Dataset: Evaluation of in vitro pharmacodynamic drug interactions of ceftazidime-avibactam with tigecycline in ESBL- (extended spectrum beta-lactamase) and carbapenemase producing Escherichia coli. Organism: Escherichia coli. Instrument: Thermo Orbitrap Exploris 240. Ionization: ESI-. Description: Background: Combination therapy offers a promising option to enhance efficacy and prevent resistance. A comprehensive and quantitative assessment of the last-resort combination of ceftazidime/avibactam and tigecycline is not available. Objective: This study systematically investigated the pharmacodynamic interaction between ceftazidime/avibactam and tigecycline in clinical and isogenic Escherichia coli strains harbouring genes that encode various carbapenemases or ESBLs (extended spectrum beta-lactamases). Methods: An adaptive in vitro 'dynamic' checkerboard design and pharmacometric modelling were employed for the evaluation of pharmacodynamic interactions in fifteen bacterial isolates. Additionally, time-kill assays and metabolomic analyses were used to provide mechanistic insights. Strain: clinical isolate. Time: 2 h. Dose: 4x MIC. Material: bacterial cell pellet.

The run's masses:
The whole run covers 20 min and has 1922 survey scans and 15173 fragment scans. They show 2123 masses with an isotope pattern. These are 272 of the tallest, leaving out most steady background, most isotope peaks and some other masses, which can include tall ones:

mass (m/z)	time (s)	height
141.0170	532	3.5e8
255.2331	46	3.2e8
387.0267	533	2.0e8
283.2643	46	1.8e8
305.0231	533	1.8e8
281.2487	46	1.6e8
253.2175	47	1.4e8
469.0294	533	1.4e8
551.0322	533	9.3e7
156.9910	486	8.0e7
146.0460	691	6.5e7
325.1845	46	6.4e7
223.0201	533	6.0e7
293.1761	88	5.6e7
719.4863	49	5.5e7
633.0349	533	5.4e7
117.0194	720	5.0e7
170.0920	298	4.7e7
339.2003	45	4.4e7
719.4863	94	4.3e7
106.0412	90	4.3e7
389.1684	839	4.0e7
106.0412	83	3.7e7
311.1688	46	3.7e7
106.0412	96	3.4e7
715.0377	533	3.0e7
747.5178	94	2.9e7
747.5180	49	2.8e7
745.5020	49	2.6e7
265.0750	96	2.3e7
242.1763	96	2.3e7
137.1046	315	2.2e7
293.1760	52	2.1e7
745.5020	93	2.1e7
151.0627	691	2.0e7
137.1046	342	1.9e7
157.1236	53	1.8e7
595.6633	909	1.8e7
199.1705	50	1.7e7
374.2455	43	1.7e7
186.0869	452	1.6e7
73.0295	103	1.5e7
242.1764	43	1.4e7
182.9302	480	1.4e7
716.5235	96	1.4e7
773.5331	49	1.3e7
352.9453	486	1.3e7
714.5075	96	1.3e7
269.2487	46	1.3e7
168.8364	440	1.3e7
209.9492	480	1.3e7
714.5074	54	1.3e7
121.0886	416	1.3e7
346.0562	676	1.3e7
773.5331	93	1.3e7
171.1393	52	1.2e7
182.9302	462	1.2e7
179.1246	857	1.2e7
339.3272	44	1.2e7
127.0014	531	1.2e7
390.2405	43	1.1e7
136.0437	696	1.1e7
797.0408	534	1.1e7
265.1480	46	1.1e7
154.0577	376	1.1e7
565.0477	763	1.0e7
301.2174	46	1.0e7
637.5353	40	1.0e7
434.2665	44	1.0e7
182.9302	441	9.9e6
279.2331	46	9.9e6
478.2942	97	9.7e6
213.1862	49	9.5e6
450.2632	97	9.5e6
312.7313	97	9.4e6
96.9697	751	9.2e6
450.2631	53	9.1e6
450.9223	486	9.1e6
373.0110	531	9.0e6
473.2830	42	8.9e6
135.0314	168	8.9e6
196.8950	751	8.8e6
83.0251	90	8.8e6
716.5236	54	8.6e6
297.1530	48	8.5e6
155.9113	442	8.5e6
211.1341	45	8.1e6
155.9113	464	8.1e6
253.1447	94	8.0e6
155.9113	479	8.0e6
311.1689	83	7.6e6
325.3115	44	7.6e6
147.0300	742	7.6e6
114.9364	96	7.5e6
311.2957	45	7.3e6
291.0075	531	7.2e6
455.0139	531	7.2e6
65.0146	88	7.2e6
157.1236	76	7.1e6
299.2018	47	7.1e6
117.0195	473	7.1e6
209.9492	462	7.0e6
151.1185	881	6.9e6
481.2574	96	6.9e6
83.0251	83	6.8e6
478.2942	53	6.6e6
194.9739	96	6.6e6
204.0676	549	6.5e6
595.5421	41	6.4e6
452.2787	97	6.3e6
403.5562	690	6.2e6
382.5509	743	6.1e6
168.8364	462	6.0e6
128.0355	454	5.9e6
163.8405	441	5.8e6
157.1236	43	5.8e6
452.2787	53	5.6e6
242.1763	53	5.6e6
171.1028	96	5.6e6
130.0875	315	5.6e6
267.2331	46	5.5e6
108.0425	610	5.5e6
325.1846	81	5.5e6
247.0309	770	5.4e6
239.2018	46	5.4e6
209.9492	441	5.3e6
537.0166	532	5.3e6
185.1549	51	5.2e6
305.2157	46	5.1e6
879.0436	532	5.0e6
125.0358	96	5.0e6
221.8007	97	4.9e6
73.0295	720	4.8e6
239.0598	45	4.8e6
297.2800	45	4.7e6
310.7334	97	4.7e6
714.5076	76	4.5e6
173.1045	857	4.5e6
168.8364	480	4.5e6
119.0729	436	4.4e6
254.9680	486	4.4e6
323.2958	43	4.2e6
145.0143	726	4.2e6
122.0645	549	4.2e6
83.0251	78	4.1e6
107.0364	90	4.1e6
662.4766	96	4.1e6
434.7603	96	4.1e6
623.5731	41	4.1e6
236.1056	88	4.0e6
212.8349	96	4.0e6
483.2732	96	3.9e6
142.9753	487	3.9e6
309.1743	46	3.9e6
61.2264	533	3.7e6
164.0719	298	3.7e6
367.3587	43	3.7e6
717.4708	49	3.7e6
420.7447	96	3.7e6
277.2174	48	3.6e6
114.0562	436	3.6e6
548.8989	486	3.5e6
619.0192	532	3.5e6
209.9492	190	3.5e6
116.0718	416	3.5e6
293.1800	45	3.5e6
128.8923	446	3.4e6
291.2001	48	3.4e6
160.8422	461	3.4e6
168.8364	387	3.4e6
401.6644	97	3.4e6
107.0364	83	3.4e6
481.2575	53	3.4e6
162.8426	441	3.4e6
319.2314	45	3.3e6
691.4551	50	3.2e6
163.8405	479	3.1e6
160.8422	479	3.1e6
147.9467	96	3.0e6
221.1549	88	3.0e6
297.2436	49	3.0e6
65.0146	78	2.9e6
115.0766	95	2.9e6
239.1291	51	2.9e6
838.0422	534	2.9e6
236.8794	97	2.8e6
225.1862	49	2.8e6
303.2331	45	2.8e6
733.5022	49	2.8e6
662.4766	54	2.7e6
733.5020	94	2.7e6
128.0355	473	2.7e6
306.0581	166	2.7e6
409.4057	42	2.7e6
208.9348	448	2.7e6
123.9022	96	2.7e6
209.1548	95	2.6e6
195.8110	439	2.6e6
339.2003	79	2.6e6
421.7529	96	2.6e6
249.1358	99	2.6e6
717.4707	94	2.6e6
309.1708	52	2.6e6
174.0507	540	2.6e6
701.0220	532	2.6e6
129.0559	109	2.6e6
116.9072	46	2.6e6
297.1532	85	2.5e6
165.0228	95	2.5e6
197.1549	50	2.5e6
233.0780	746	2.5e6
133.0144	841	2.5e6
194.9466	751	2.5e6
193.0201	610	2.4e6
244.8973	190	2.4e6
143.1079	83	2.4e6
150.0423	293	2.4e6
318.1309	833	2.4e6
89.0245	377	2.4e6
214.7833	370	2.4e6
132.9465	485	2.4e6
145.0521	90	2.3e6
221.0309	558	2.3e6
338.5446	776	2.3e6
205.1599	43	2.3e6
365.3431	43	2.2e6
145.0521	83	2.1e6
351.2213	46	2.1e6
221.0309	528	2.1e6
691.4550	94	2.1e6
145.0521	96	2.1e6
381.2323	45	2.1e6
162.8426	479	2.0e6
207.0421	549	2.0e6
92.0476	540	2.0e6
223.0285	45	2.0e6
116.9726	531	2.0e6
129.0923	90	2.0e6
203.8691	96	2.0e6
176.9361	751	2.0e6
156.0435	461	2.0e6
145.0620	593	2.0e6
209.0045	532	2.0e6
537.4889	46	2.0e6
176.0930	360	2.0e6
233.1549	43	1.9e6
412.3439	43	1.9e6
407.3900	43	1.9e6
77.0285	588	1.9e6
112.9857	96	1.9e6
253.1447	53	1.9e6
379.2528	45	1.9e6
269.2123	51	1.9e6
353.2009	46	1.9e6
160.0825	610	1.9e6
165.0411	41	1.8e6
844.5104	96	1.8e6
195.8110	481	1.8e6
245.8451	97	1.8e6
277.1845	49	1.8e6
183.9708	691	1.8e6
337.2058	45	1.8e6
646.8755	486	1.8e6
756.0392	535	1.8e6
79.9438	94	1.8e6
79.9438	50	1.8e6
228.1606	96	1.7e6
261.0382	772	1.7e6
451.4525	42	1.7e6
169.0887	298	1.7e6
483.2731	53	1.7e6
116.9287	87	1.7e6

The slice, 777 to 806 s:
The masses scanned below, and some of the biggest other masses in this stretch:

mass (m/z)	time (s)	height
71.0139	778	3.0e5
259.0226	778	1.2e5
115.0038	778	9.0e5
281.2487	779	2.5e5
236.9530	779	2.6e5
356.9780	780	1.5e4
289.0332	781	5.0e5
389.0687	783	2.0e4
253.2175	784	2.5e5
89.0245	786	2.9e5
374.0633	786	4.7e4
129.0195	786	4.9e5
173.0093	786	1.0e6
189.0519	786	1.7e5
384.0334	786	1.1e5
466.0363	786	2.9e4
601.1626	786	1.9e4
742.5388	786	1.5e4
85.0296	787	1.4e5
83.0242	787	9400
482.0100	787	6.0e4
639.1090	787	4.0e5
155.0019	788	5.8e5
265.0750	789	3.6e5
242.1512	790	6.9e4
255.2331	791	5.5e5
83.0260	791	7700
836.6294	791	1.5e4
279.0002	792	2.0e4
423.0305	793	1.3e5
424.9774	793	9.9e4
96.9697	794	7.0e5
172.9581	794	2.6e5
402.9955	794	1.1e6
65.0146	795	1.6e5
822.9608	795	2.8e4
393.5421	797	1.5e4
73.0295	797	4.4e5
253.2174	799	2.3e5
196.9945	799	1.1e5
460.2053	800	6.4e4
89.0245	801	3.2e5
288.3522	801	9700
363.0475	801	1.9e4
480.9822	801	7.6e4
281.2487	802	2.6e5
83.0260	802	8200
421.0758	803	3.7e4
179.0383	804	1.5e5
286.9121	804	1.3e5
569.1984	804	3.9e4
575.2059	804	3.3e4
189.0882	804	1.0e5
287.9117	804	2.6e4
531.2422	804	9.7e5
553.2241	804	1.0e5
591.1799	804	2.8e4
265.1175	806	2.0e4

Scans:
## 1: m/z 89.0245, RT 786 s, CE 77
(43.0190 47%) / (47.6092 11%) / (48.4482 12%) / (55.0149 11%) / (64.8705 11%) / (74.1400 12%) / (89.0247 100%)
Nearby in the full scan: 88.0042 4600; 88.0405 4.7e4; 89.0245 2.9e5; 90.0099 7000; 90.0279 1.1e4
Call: The ion is C3H5O3-. A better scan would help confirm this.

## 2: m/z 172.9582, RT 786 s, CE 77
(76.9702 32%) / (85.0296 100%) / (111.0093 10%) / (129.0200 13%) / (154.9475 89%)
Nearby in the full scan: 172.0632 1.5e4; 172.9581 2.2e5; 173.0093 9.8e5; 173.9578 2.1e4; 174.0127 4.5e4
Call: Likely inorganic or metal-containing ion. Estimated probability 0.80. The spectrum may be mixed.

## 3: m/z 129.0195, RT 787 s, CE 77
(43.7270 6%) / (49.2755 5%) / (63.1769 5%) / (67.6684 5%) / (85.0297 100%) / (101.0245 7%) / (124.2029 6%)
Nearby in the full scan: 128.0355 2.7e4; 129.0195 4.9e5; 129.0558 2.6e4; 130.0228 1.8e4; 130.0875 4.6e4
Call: C5H5O4-; most likely C5H6O4 as [M-H]-. No structure assigned. Estimated probability 0.99.
Assigned peaks: 85.0297: C4H5O2- (CO2 lost) | 101.0245: C4H5O3- (CO lost)
Chance of each structure for C5H6O4 [M-H]-: Citraconic acid, CC(=CC(=O)O)C(=O)O (0.42) | 2-methyl-3,4-dioxobutanoic acid, CC(C(=O)O)C(=O)C=O (0.07) | O=C1CCC(C(=O)O)O1 (0.04) | 2,5-dioxopentanoic acid, O=CCCC(=O)C(=O)O (0.04) | none of these (0.43)

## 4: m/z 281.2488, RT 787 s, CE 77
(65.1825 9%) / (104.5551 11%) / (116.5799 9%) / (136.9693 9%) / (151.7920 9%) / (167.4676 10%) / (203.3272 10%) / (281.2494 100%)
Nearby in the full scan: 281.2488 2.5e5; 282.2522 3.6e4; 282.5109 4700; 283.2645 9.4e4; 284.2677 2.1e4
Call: The ion is C18H33O2-. A better scan would help confirm this.

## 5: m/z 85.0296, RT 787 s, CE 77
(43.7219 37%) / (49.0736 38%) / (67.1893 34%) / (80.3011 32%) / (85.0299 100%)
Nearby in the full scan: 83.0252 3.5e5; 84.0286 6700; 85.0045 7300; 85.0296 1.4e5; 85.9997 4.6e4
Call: Tentative composition C4H5O2-. A better scan would help confirm this. Some main peaks are unassigned, so the spectrum may be mixed.

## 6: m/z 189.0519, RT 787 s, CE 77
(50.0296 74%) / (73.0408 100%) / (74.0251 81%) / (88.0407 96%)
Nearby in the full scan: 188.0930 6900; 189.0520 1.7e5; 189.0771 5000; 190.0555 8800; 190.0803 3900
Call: C6H9N2O5-; most likely C6H10N2O5 as [M-H]-. No structure assigned. Estimated probability 0.89. Class: Carboxylic acids and derivatives.
Assigned peaks: 73.0408: C2H5N2O- | 74.0251: C2H4NO2- | 88.0407: C3H6NO2-
Chance of each structure for C6H10N2O5 [M-H]-: Glycyl-dl-aspartic acid, NCC(=O)NC(CC(=O)O)C(=O)O (0.28) | 2-[[2-(2-aminoacetyl)oxyacetyl]amino]acetic acid, NCC(=O)OCC(=O)NCC(=O)O (0.13) | H-ASP(GLY-OH)-OH, NC(CC(=O)NCC(=O)O)C(=O)O (0.07) | none of these (0.52)

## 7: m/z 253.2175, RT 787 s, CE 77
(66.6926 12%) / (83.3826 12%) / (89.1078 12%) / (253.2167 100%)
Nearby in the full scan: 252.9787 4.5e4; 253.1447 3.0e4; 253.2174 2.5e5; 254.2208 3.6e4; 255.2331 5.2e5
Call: The ion is C16H29O2-. A better scan would help confirm this.

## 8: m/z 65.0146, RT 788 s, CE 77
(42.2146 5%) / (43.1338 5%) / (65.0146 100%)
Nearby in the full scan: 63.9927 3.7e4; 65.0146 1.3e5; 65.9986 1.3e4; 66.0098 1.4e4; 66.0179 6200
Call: Tentative composition C3HN2-. A better scan would help confirm this.

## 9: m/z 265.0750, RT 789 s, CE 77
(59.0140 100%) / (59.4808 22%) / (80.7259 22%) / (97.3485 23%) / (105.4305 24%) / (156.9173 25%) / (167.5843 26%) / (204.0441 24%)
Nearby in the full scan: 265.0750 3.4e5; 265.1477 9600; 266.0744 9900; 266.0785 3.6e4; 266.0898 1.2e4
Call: Tentative composition C10H17O6S-. Some main peaks are unassigned, so the spectrum may be mixed.

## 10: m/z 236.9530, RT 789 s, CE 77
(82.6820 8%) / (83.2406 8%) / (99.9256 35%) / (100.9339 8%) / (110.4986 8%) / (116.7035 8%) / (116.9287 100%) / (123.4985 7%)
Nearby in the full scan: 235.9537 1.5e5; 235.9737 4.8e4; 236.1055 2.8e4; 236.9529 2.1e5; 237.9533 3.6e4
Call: Likely inorganic or metal-containing ion. A better scan would help confirm this. Estimated probability 0.78.

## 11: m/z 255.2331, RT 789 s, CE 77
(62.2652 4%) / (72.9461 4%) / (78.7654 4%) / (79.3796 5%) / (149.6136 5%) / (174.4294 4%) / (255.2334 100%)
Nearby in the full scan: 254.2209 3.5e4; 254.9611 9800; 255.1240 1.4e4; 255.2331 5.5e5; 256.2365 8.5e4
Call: The ion is C16H31O2-. A better scan would help confirm this.

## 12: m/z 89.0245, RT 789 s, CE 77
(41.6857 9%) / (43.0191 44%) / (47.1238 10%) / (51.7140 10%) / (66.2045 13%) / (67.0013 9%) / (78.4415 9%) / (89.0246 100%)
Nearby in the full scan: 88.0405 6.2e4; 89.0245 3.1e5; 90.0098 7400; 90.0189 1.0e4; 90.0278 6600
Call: The ion is C3H5O3-. A better scan would help confirm this.

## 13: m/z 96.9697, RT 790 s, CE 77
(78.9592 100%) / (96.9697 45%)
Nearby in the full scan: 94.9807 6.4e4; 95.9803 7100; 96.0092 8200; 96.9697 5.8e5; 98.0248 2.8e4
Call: The ion is CH2ClO3-. A better scan would help confirm this. Estimated probability 0.92.
Assigned peaks: 78.9592: CClO2- (H2O lost) | 96.9697: CH2ClO3- precursor
Chance of each structure for CH3ClO3 [M-H]-: chloromethanetriol, OC(O)(O)Cl (0.22) | none of these (0.78)

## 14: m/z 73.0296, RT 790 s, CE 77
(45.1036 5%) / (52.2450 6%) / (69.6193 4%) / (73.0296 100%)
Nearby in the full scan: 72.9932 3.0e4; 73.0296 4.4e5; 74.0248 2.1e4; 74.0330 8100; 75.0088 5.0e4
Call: The ion is C3H5O2-. A better scan would help confirm this.

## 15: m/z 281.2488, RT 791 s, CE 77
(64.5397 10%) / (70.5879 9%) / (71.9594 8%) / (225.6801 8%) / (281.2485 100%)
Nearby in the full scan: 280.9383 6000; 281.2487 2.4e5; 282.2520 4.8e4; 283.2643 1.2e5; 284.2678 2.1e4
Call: Tentative composition C18H33O2-. A better scan would help confirm this.

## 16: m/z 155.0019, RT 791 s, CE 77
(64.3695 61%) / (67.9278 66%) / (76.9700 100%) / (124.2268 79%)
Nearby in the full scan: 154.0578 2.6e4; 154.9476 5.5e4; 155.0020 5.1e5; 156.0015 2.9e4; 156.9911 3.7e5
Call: Tentative composition C3H7O5S-. A better scan would help confirm this.

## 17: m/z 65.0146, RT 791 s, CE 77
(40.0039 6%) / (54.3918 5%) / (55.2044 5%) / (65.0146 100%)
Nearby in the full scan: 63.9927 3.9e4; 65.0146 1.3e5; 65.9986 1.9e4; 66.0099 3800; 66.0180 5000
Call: The ion is C3HN2-. Another ion of the same compound would help confirm this.

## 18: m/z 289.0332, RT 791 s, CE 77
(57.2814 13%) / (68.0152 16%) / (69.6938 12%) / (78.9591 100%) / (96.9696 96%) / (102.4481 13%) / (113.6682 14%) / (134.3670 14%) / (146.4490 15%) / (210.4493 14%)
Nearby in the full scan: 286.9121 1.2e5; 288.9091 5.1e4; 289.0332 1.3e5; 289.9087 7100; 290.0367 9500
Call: C7H14O10P-; most likely C7H15O10P as [M-H]-. No structure assigned. Estimated probability 0.79.
Assigned peaks: 78.9591: O3P- | 96.9696: H2O4P-
Chance of each structure: glycero-manno-heptose 7-phosphate, O=P(O)(O)OCC(O)C1OC(O)C(O)C(O)C1O as [M-H]- (0.34) | Sedoheptulose 7-phosphate, O=C(CO)C(O)C(O)C(O)C(O)COP(=O)(O)O as [M-H]- (0.06) | glycero-manno-heptose 1-phosphate, O=P(O)(O)OC1OC(C(O)CO)C(O)C(O)C1O as [M-H]- (0.04) | Ribulose 5-phosphate, O=C(CO)C(O)C(O)COP(=O)(O)O as [M+CH3COO]- (0.03) | none of these (0.53)

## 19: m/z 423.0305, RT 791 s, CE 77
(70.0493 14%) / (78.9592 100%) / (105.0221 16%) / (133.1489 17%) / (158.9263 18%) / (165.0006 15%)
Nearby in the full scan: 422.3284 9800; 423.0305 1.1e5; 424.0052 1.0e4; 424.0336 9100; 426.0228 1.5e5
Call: Tentatively Thiamine pyrophosphate, Cc1ncc(C[n+]2csc(CCOP(=O)([O-])OP(=O)(O)O)c2C)c(N)n1 (C12H18N4O7P2S, [M-H]-). Estimated probability 0.66. Class: Diazines.
Assigned peaks: 78.9592: O3P-
Chance of each structure for C12H18N4O7P2S [M-H]-: Thiamine pyrophosphate, Cc1ncc(C[n+]2csc(CCOP(=O)([O-])OP(=O)(O)O)c2C)c(N)n1 (0.66) | C=C1C(=CCOP(=O)(O)OP(=O)(O)O)SCN1Cc1cnc(C)nc1N (0.04) | none of these (0.30)

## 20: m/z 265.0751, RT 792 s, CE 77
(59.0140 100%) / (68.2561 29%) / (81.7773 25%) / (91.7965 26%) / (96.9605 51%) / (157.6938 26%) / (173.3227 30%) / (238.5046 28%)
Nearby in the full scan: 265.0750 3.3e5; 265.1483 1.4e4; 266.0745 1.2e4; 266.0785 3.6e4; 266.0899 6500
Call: Tentative composition C10H17O6S-. A better scan would help confirm this. Some main peaks are unassigned, so the spectrum may be mixed.

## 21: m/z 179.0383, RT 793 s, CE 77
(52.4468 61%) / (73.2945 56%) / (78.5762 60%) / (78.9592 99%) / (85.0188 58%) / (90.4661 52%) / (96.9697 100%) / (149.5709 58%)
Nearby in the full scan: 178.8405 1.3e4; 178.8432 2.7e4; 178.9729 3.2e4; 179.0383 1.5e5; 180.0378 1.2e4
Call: Tentative composition C6H11O4S-. A better scan would help confirm this. Some main peaks are unassigned, so the spectrum may be mixed.

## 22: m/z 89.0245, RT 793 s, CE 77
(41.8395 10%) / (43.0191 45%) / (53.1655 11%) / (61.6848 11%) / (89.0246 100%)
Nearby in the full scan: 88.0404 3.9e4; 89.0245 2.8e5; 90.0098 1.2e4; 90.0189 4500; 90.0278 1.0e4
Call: The ion is C3H5O3-. A better scan would help confirm this. Estimated probability 0.98.
Assigned peaks: 43.0191: C2H3O- (CH2O2 lost) | 89.0246: C3H5O3- precursor

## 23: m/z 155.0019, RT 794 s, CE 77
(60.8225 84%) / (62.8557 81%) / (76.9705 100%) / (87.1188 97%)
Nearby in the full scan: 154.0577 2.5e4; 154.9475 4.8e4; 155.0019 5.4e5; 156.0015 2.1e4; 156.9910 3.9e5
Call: Tentative composition C3H7O5S-. A better scan would help confirm this.

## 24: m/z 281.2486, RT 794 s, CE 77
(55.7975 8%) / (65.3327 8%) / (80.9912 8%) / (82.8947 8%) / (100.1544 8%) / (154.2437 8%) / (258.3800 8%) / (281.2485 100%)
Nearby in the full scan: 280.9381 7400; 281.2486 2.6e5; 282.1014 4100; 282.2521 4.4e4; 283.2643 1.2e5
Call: The ion is C18H33O2-. A better scan would help confirm this.

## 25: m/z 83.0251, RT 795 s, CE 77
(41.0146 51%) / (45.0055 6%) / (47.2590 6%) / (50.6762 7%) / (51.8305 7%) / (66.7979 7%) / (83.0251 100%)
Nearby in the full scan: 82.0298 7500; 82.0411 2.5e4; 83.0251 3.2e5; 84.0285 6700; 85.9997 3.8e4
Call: C3H3N2O-; most likely C3H4N2O as [M-H]-. No structure assigned. A better scan would help confirm this. Estimated probability 0.73.
Chance of each structure for C3H4N2O [M-H]-: 1,3-Dihydroimidazol-2-one, O=c1[nH]cc[nH]1 (0.26) | Cyanoacetamide, N#CCC(N)=O (0.04) | none of these (0.70)

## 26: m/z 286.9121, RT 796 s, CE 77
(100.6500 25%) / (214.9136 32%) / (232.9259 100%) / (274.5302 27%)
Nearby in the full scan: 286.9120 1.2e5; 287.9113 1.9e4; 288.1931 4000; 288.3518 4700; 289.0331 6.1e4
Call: Likely inorganic or metal-containing ion. A better scan would help confirm this. Estimated probability 0.78.

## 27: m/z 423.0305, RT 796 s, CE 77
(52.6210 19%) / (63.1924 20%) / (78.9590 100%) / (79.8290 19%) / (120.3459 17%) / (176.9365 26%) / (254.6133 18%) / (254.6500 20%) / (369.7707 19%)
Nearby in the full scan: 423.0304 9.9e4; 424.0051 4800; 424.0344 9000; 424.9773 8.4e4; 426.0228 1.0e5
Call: Best structure, with high confidence: Thiamine pyrophosphate, Cc1ncc(C[n+]2csc(CCOP(=O)([O-])OP(=O)(O)O)c2C)c(N)n1 (C12H18N4O7P2S, [M-H]-). Some main peaks are unassigned, so the spectrum may be mixed.

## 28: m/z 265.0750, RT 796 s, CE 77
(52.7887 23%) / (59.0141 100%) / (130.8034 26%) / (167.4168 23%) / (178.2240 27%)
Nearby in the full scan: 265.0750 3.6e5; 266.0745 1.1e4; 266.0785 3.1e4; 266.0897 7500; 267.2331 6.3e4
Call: C10H17O6S-; most likely C10H18O6S as [M-H]-. No structure assigned. A better scan would help confirm this. Estimated probability 0.78.
Assigned peaks: 59.0141: C2H3O2-

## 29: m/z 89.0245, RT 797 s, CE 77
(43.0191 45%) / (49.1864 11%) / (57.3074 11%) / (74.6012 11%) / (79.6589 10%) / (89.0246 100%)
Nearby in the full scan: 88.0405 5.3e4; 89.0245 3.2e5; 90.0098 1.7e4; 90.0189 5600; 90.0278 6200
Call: The ion is C3H5O3-. A better scan would help confirm this. Estimated probability 0.98.
Assigned peaks: 43.0191: C2H3O- (CH2O2 lost) | 89.0246: C3H5O3- precursor

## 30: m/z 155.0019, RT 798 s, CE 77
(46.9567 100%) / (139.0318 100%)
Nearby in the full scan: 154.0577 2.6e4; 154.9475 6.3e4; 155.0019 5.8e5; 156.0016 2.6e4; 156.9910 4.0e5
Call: Tentative composition C3H7O5S-. A better scan would help confirm this.

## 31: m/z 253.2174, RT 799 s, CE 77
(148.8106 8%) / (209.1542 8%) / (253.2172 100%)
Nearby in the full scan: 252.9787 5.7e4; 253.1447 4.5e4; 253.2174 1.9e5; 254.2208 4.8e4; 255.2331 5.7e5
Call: C16H29O2-; most likely C16H30O2 as [M-H]-. No structure assigned. A better scan would help confirm this. Estimated probability 0.73.
Assigned peaks: 209.1542: C13H21O2- (C3H8 lost) | 253.2172: C16H29O2- precursor

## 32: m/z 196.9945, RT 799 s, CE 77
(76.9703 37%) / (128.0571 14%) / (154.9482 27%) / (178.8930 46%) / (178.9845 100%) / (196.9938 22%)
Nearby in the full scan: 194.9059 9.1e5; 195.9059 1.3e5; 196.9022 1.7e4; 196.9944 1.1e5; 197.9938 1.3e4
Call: Likely inorganic or metal-containing ion. Estimated probability 0.80.

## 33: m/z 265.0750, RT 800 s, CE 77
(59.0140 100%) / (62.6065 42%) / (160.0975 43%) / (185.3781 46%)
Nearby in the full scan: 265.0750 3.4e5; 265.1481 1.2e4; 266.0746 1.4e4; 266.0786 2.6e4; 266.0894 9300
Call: Tentative composition C10H17O6S-. A better scan would help confirm this. Some main peaks are unassigned, so the spectrum may be mixed.

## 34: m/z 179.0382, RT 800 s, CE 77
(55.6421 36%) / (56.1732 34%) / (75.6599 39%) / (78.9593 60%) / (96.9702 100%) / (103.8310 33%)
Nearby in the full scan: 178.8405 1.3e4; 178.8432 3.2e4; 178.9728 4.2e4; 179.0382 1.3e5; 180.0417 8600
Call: Tentative composition C6H11O4S-. A better scan would help confirm this. Some main peaks are unassigned, so the spectrum may be mixed.

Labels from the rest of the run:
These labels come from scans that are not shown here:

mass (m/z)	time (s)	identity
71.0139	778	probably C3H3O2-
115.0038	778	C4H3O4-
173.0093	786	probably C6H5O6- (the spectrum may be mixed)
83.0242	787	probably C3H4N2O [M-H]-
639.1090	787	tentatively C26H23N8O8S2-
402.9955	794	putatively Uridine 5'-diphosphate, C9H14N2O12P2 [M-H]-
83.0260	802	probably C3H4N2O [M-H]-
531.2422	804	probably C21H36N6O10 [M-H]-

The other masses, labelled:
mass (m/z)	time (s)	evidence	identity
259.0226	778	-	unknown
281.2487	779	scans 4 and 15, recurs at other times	probably C18H33O2- (perhaps background, or a peak's tail)
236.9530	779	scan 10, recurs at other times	probably an inorganic or metal-containing ion (perhaps background, or a peak's tail)
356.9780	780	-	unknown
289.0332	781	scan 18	probably C7H15O10P [M-H]-
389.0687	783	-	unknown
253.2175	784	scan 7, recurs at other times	probably C16H29O2- (perhaps background, or a peak's tail)
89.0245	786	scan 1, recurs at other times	probably C3H5O3- (perhaps background, or a peak's tail)
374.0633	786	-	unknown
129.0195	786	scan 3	probably C5H6O4 [M-H]-
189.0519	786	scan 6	probably C6H10N2O5 [M-H]-
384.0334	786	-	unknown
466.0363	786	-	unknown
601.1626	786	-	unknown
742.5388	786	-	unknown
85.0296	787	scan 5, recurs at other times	tentatively C4H5O2- (the spectrum may be mixed) (perhaps background, or a peak's tail)
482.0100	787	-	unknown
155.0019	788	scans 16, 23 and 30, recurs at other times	tentatively C3H7O5S- (perhaps background, or a peak's tail)
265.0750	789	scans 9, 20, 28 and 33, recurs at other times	probably C10H18O6S [M-H]- (perhaps background, or a peak's tail)
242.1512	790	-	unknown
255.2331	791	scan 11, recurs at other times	probably C16H31O2- (perhaps background, or a peak's tail)
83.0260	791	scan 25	probably C3H4N2O [M-H]-
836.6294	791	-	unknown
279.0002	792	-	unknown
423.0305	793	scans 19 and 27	likely Thiamine pyrophosphate, C12H18N4O7P2S [M-H]- (the spectrum may be mixed)
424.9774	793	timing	probably [M+Na-2H]- of the molecule that gives 402.9955 (putatively Uridine 5'-diphosphate)
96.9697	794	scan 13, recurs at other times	probably CH2ClO3- (perhaps background, or a peak's tail)
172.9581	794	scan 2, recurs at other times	probably an inorganic or metal-containing ion (perhaps background, or a peak's tail)
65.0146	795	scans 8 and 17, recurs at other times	tentatively C3HN2- (perhaps background, or a peak's tail)
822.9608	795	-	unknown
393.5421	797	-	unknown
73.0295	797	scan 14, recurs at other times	probably C3H5O2- (perhaps background, or a peak's tail)
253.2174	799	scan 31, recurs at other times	probably C16H30O2 [M-H]- (perhaps background, or a peak's tail)
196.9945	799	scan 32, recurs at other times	probably an inorganic or metal-containing ion (perhaps background, or a peak's tail)
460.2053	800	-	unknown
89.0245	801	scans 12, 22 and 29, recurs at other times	probably C3H5O3- (perhaps background, or a peak's tail)
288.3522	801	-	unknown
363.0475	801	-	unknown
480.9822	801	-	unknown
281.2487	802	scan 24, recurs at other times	probably C18H33O2- (perhaps background, or a peak's tail)
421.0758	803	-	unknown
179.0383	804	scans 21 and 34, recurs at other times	tentatively C6H11O4S- (the spectrum may be mixed) (perhaps background, or a peak's tail)
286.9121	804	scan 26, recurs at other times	probably an inorganic or metal-containing ion (perhaps background, or a peak's tail)
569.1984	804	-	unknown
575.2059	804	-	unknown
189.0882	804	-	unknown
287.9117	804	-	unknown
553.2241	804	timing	probably [M+Na-2H]- of the molecule that gives 531.2422 (C21H36N6O10)
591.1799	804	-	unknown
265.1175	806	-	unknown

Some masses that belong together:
- At 794 s, 2 masses probably come from one molecule, putatively Uridine 5'-diphosphate (C9H14N2O12P2): 402.9955 [M-H]- and 424.9774 [M+Na-2H]-.
- At 804 s, 2 masses probably come from one molecule, C21H36N6O10: 531.2422 [M-H]- and 553.2241 [M+Na-2H]-.